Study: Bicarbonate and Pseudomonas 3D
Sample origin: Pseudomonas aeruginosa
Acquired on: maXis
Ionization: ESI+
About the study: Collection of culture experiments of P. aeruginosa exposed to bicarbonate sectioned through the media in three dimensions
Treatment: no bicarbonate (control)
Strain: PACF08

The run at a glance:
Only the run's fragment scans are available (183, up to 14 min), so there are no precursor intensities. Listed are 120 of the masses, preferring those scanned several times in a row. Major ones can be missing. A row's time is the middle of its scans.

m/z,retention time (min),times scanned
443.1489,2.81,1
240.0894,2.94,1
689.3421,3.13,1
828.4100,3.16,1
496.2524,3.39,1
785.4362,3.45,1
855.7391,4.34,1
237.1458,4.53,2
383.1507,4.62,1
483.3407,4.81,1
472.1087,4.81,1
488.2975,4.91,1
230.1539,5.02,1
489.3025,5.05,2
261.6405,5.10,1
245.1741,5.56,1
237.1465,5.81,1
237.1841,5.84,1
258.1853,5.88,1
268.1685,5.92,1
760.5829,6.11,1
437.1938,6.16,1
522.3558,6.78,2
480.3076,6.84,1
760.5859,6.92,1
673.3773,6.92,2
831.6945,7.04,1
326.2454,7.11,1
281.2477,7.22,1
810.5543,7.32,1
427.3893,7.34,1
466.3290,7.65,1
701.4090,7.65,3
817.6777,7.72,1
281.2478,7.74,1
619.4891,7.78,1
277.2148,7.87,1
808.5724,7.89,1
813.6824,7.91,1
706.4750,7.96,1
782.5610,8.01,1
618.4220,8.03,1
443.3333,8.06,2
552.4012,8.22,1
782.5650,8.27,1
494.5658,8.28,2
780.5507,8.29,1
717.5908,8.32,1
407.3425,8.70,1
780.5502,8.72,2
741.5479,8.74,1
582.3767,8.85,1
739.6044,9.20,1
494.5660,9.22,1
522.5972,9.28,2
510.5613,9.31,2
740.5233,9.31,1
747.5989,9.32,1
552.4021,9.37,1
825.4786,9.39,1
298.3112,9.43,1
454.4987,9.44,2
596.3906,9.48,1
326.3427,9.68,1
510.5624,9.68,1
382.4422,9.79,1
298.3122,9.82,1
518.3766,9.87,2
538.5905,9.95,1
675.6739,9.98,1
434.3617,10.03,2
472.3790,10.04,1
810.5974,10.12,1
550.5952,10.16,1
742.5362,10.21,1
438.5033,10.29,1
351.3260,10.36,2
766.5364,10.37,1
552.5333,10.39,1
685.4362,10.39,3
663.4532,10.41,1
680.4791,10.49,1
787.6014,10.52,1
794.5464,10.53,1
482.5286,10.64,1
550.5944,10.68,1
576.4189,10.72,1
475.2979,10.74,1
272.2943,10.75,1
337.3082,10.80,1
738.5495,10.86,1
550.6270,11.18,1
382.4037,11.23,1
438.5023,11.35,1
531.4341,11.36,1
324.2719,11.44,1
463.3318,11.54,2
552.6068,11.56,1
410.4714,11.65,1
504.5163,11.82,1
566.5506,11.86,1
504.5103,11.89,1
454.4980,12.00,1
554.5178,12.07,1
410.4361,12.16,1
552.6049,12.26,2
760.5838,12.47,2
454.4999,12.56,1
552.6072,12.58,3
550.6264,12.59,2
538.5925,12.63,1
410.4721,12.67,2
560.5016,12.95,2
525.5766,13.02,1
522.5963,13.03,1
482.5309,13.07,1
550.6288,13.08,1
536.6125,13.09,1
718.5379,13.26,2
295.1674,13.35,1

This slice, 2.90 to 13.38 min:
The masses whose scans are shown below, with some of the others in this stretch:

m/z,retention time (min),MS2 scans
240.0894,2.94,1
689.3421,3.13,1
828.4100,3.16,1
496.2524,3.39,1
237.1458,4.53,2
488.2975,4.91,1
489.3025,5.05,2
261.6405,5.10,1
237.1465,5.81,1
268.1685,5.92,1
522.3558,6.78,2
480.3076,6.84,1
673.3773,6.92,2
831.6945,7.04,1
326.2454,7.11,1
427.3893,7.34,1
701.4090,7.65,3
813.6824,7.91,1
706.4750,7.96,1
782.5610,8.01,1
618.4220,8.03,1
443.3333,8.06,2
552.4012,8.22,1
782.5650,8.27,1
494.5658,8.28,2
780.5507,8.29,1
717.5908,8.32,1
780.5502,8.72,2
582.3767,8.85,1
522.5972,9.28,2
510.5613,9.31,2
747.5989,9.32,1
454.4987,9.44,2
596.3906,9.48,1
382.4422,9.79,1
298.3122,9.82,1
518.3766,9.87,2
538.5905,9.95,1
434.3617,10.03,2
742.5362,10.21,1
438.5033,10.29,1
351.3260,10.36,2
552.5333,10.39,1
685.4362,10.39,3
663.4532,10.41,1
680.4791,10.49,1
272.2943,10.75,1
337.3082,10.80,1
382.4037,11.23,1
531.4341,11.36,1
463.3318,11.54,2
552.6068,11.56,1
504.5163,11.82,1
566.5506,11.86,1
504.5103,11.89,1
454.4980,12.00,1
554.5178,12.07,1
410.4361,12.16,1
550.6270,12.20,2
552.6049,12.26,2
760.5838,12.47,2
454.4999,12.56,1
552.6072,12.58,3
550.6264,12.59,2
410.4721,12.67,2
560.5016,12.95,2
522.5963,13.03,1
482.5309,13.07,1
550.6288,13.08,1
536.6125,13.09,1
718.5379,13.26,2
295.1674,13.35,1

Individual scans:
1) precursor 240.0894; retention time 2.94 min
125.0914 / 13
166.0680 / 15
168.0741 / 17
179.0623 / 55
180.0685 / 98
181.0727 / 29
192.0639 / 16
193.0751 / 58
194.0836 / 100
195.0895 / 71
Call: Losses from the precursor: CH2O2 to 194.0836, C2H4O2 to 180.0685. No confident formula. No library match.

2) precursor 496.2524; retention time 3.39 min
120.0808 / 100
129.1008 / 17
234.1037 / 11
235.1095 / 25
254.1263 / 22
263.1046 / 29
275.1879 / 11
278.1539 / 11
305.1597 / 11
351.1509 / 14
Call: By mass alone: 120.0808 C8H10N+. No confident formula. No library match.

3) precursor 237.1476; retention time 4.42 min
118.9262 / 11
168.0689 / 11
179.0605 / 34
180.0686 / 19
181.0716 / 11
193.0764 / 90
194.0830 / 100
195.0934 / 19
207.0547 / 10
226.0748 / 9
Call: No confident formula. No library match.

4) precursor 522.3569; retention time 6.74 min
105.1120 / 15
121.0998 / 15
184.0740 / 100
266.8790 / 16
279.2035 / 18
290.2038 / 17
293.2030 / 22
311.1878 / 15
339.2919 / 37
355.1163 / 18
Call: Ion formula probably C26H53NO7P+. This scan alone may not settle the call.

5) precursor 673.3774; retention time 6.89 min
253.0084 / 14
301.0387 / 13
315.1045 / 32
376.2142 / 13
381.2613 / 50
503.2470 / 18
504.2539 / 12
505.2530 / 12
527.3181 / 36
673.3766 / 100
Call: Ion formula probably C32H58NaO13+. This scan alone may not settle the call. Confidence 0.77.
Chance of each structure for C32H58O13 [M+Na]+: Rha-Rha-C10-C10, CCCCCCCC(CC(=O)O)OC(=O)CC(CCCCCCC)OC1OC(C)C(O)C(O)C1OC1OC(C)C(O)C(O)C1O 28%; CCCCCCCC(CC(=O)O)OC(=O)CC(CCCCCCC)OC1OC(C)C(O)C(OC2OC(C)C(O)C(O)C2O)C1O 5%; CCCCCC(C)C(CC(=O)O)OC(=O)CC(OC1OC(C)C(O)C(O)C1OC1OC(C)C(O)C(O)C1O)C(C)CCCCC 5%; other 62%
Peak assignments: 673.3766 C32H58NaO13+ (precursor); 527.3181 C26H48NaO9+

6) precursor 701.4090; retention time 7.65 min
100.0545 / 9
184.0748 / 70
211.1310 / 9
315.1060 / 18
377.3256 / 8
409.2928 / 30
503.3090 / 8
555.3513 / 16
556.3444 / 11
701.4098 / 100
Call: Losses from the precursor: C6H10O4 to 555.3513. Ranked ion formulas (unconfirmed): C42H52F3N4O2+ 0.35. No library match.

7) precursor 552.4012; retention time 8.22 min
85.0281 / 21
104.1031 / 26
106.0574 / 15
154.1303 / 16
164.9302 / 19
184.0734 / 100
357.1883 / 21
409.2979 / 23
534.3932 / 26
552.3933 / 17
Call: C28H59NO7P+; most likely C28H58NO7P as [M+H]+. No structure assigned. Confidence 0.77. Likely class: Glycerophospholipids.
Peak assignments: 534.3932 C28H57NO6P+ (H2O lost); 184.0734 C5H15NO4P+; 85.0281 C4H5O2+

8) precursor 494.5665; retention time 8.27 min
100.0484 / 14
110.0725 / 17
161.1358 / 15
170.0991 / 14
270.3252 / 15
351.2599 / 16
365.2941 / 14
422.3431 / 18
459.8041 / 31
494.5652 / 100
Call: Ion formula probably C34H72N+. This scan alone may not settle the call. Some main peaks are unassigned, so the spectrum may be mixed.

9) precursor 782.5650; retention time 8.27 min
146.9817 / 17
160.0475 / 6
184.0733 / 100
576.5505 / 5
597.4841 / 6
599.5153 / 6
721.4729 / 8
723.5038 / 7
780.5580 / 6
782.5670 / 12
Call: Ion formula probably C42H82NNaO8P+. Confidence 0.66. Likely class: Glycerophospholipids.
Peak assignments: 782.5670 C42H82NNaO8P+ (precursor); 146.9817 C2H5NaO4P+

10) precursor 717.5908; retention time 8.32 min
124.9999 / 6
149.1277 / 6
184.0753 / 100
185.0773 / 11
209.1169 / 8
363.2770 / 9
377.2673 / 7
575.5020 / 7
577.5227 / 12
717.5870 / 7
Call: Likely the lipid SM 35:1;O2 (C40H81N2O6P, [M+H]+). Confidence 0.81.
Peak assignments: 717.5870 C40H82N2O6P+ (precursor); 209.1169 C12H17O3+; 184.0753 C12H10NO+; 149.1277 C6H17N2O2+; 124.9999 C2H6O4P+

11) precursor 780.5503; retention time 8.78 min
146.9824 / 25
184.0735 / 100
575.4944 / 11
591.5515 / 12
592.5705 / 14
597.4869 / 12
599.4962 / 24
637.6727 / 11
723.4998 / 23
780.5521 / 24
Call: Likely the lipid PC 36:5 (C44H78NO8P, [M+H]+). Confidence 0.74.
Peak assignments: 780.5521 C44H79NO8P+ (precursor); 723.4998 C41H72O8P+ (C3H7N lost); 591.5515 C42H71O+; 184.0735 C5H15NO4P+

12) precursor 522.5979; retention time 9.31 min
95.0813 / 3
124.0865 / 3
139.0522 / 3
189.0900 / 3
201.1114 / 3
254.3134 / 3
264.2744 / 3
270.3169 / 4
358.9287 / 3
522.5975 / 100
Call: Ion formula probably C36H76N+.

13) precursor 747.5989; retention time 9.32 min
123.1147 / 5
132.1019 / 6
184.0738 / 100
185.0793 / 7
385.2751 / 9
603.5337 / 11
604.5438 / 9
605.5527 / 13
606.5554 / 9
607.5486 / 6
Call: Ion formula probably C41H84N2O7P+. Confidence 0.74.
Peak assignments: 607.5486 C34H76N2O4P+; 606.5554 C35H77NO4P+; 604.5438 C35H75NO4P+; 184.0738 C5H15NO4P+; 132.1019 C6H14NO2+

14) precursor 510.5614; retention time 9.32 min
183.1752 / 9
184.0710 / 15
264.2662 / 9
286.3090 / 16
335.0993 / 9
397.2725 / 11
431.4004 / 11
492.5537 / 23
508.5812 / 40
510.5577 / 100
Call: No confident formula. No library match.

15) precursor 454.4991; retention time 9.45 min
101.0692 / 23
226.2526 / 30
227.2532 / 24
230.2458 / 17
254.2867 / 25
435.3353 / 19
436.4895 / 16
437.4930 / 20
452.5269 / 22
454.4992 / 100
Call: Ion formula probably C30H64NO+. Some main peaks are unassigned, so the spectrum may be mixed.

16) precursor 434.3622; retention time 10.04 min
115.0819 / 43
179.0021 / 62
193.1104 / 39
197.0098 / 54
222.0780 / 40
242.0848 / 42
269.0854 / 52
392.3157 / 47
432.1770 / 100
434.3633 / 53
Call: Ion formula probably C27H48NO3+. Some main peaks are unassigned, so the spectrum may be mixed.

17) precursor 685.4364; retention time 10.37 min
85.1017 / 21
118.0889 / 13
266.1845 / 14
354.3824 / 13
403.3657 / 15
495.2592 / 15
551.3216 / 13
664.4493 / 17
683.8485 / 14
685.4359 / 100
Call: Ion formula probably C42H63NaO4P+. Another ion of the same compound would help confirm this.

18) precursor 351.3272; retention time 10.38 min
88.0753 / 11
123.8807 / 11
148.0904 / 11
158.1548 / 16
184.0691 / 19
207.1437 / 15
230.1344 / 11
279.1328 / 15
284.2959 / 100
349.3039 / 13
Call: By mass alone: 88.0753 C4H10NO+. No confident formula. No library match.

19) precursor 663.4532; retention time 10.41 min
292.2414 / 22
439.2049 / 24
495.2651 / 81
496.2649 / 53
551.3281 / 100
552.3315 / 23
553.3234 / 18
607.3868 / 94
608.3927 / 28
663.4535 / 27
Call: [M+H]+ of C42H63O4P; probably Tris(2,4-di-tert-butylphenyl)phosphate, CC(C)(C)c1ccc(OP(=O)(Oc2ccc(C(C)(C)C)cc2C(C)(C)C)Oc2ccc(C(C)(C)C)cc2C(C)(C)C)c(C(C)(C)C)c1 or a near isomer. Confidence 0.77.
Chance of each structure for C42H63O4P [M+H]+: Tris(2,4-di-tert-butylphenyl)phosphate, CC(C)(C)c1ccc(OP(=O)(Oc2ccc(C(C)(C)C)cc2C(C)(C)C)Oc2ccc(C(C)(C)C)cc2C(C)(C)C)c(C(C)(C)C)c1 50%; tris(2,6-ditert-butylphenyl) phosphate, CC(C)(C)c1cccc(C(C)(C)C)c1OP(=O)(Oc1c(C(C)(C)C)cccc1C(C)(C)C)Oc1c(C(C)(C)C)cccc1C(C)(C)C 4%; tris(3,4-ditert-butylphenyl) phosphate, CC(C)(C)c1ccc(OP(=O)(Oc2ccc(C(C)(C)C)c(C(C)(C)C)c2)Oc2ccc(C(C)(C)C)c(C(C)(C)C)c2)cc1C(C)(C)C 4%; tris(2,5-ditert-butylphenyl) phosphate, CC(C)(C)c1ccc(C(C)(C)C)c(OP(=O)(Oc2cc(C(C)(C)C)ccc2C(C)(C)C)Oc2cc(C(C)(C)C)ccc2C(C)(C)C)c1 4%; tris(3,5-ditert-butylphenyl) phosphate, CC(C)(C)c1cc(OP(=O)(Oc2cc(C(C)(C)C)cc(C(C)(C)C)c2)Oc2cc(C(C)(C)C)cc(C(C)(C)C)c2)cc(C(C)(C)C)c1 4%; other 34%
Peak assignments: 663.4535 C42H64O4P+ (precursor); 607.3868 C38H56O4P+ (C4H8 lost); 551.3281 C34H48O4P+; 495.2651 C30H40O4P+; 439.2049 C26H32O4P+

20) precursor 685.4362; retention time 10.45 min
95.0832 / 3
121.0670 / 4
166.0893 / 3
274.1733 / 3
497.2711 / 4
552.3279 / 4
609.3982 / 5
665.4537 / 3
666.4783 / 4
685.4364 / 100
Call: Comes out with scan 19, and together they fit one molecule, C42H63O4P, as [M+H]+ there and [M+Na]+ here. So this ion is probably C42H63NaO4P+.

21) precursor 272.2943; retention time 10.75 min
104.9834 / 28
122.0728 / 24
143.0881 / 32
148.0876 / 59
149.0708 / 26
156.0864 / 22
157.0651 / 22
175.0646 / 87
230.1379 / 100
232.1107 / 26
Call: No confident formula. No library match.

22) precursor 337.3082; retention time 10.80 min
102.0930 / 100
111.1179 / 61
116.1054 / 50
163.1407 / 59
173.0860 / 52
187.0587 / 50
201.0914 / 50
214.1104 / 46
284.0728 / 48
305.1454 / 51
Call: By mass alone: 111.1179 C8H15+. No confident formula. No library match.

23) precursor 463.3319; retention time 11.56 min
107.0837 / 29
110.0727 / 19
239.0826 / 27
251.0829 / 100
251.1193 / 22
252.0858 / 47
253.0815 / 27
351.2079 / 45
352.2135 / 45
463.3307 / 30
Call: Ion formula probably C30H43N2O2+. Some main peaks are unassigned, so the spectrum may be mixed.

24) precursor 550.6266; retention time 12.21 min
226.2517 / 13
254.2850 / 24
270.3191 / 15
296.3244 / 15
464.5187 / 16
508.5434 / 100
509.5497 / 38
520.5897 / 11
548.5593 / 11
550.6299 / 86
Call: Ion formula probably C38H80N+. This scan alone may not settle the call. Some main peaks are unassigned, so the spectrum may be mixed.

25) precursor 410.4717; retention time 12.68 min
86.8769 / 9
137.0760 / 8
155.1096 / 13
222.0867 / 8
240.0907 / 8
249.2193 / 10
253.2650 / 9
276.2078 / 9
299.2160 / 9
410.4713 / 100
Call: Ion formula probably C28H60N+.

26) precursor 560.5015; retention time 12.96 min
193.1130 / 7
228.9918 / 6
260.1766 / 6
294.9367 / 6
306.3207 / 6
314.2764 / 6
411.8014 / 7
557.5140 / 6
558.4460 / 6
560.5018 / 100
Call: Ion formula probably C34H67NNaO3+. Another ion of the same compound would help confirm this.

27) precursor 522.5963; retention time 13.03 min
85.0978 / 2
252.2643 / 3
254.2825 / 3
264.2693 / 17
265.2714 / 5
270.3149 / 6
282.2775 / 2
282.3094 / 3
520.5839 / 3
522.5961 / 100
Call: Ion formula probably C36H76N+.

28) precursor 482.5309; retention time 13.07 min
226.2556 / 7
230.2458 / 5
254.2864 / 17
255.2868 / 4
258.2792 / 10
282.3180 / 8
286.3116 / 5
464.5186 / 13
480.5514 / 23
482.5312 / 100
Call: The ion is C32H68NO+. This scan alone may not settle the call.

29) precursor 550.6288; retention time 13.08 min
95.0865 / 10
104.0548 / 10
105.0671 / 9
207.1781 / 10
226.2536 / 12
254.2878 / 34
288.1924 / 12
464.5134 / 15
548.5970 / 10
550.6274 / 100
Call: Ion formula probably C38H80N+.

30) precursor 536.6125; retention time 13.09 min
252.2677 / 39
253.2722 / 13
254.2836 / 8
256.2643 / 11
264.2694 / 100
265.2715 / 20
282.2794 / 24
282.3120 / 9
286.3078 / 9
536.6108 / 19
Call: Ranked ion formulas (unconfirmed): C37H78N+ 0.21. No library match.

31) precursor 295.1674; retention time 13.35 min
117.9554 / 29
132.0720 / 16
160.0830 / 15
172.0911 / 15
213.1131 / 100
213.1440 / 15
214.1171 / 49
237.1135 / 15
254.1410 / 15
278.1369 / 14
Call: Likely Cc1nc(C)c(-c2cc(C)c3c(C)nc(C)nc3n2)c(N)n1 (C16H18N6, [M+H]+). Some main peaks are unassigned, so the spectrum may be mixed.

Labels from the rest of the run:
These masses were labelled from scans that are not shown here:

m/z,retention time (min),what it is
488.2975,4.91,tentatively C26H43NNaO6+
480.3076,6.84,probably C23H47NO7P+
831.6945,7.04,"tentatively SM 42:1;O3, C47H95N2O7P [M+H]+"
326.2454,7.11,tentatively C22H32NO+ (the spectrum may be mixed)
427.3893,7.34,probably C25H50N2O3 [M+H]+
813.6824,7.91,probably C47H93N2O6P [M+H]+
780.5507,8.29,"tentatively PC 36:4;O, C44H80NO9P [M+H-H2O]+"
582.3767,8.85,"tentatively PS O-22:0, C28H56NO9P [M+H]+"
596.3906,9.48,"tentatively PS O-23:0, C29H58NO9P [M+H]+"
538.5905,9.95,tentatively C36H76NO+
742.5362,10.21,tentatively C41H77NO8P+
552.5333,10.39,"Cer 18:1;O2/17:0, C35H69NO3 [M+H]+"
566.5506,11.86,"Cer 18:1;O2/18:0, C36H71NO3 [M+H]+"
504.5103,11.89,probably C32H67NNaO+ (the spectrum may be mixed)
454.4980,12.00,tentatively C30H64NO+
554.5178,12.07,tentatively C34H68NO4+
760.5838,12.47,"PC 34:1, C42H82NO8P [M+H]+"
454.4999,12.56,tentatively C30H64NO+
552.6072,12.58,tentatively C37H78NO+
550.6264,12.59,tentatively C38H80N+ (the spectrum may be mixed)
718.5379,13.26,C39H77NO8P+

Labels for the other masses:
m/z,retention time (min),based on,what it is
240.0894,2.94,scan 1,no label
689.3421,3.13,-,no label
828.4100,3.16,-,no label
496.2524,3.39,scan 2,no label
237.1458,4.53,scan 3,no label
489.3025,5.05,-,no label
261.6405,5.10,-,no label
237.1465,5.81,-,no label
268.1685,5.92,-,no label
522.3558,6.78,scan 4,tentatively C26H53NO7P+
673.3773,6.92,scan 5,tentatively C32H58NaO13+
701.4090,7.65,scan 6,no label
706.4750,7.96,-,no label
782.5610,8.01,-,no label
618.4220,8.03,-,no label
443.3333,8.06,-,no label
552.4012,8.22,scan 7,probably C28H58NO7P [M+H]+
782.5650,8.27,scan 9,tentatively C42H82NNaO8P+
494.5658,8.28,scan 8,tentatively C34H72N+ (the spectrum may be mixed)
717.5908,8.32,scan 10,"likely SM 35:1;O2, C40H81N2O6P [M+H]+"
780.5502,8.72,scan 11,"likely PC 36:5, C44H78NO8P [M+H]+"
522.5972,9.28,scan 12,tentatively C36H76N+
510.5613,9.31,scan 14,no label
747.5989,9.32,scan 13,tentatively C41H84N2O7P+
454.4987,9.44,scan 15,tentatively C30H64NO+ (the spectrum may be mixed)
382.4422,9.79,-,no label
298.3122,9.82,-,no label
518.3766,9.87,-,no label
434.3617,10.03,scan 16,tentatively C27H48NO3+ (the spectrum may be mixed)
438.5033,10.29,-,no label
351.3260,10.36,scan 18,no label
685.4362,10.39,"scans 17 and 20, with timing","probably [M+Na]+ of the molecule that gives 663.4532 (likely Tris(2,4-di-tert-butylphenyl)phosphate or an isomer), usually a lab contaminant"
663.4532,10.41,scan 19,"likely Tris(2,4-di-tert-butylphenyl)phosphate or an isomer, C42H63O4P [M+H]+, usually a lab contaminant"
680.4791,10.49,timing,"probably [M+NH4]+ of the molecule that gives 663.4532 (likely Tris(2,4-di-tert-butylphenyl)phosphate or an isomer), usually a lab contaminant"
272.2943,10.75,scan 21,no label
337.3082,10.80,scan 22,no label
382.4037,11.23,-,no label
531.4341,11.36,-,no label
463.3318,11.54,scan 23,tentatively C30H43N2O2+ (the spectrum may be mixed)
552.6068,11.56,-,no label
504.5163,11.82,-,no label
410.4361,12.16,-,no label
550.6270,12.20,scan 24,tentatively C38H80N+ (the spectrum may be mixed)
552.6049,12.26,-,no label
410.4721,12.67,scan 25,tentatively C28H60N+
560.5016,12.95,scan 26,tentatively C34H67NNaO3+
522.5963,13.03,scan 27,tentatively C36H76N+
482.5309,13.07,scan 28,probably C32H68NO+
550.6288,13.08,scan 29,tentatively C38H80N+
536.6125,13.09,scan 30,no label
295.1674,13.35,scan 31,"likely Cc1nc(C)c(-c2cc(C)c3c(C)nc(C)nc3n2)c(N)n1, C16H18N6 [M+H]+ (the spectrum may be mixed)"

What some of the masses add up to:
- At 10.41 min, 3 masses probably come from one molecule, likely Tris(2,4-di-tert-butylphenyl)phosphate or an isomer (C42H63O4P), usually a lab contaminant: 663.4532 [M+H]+, 685.4362 [M+Na]+ and 680.4791 [M+NH4]+.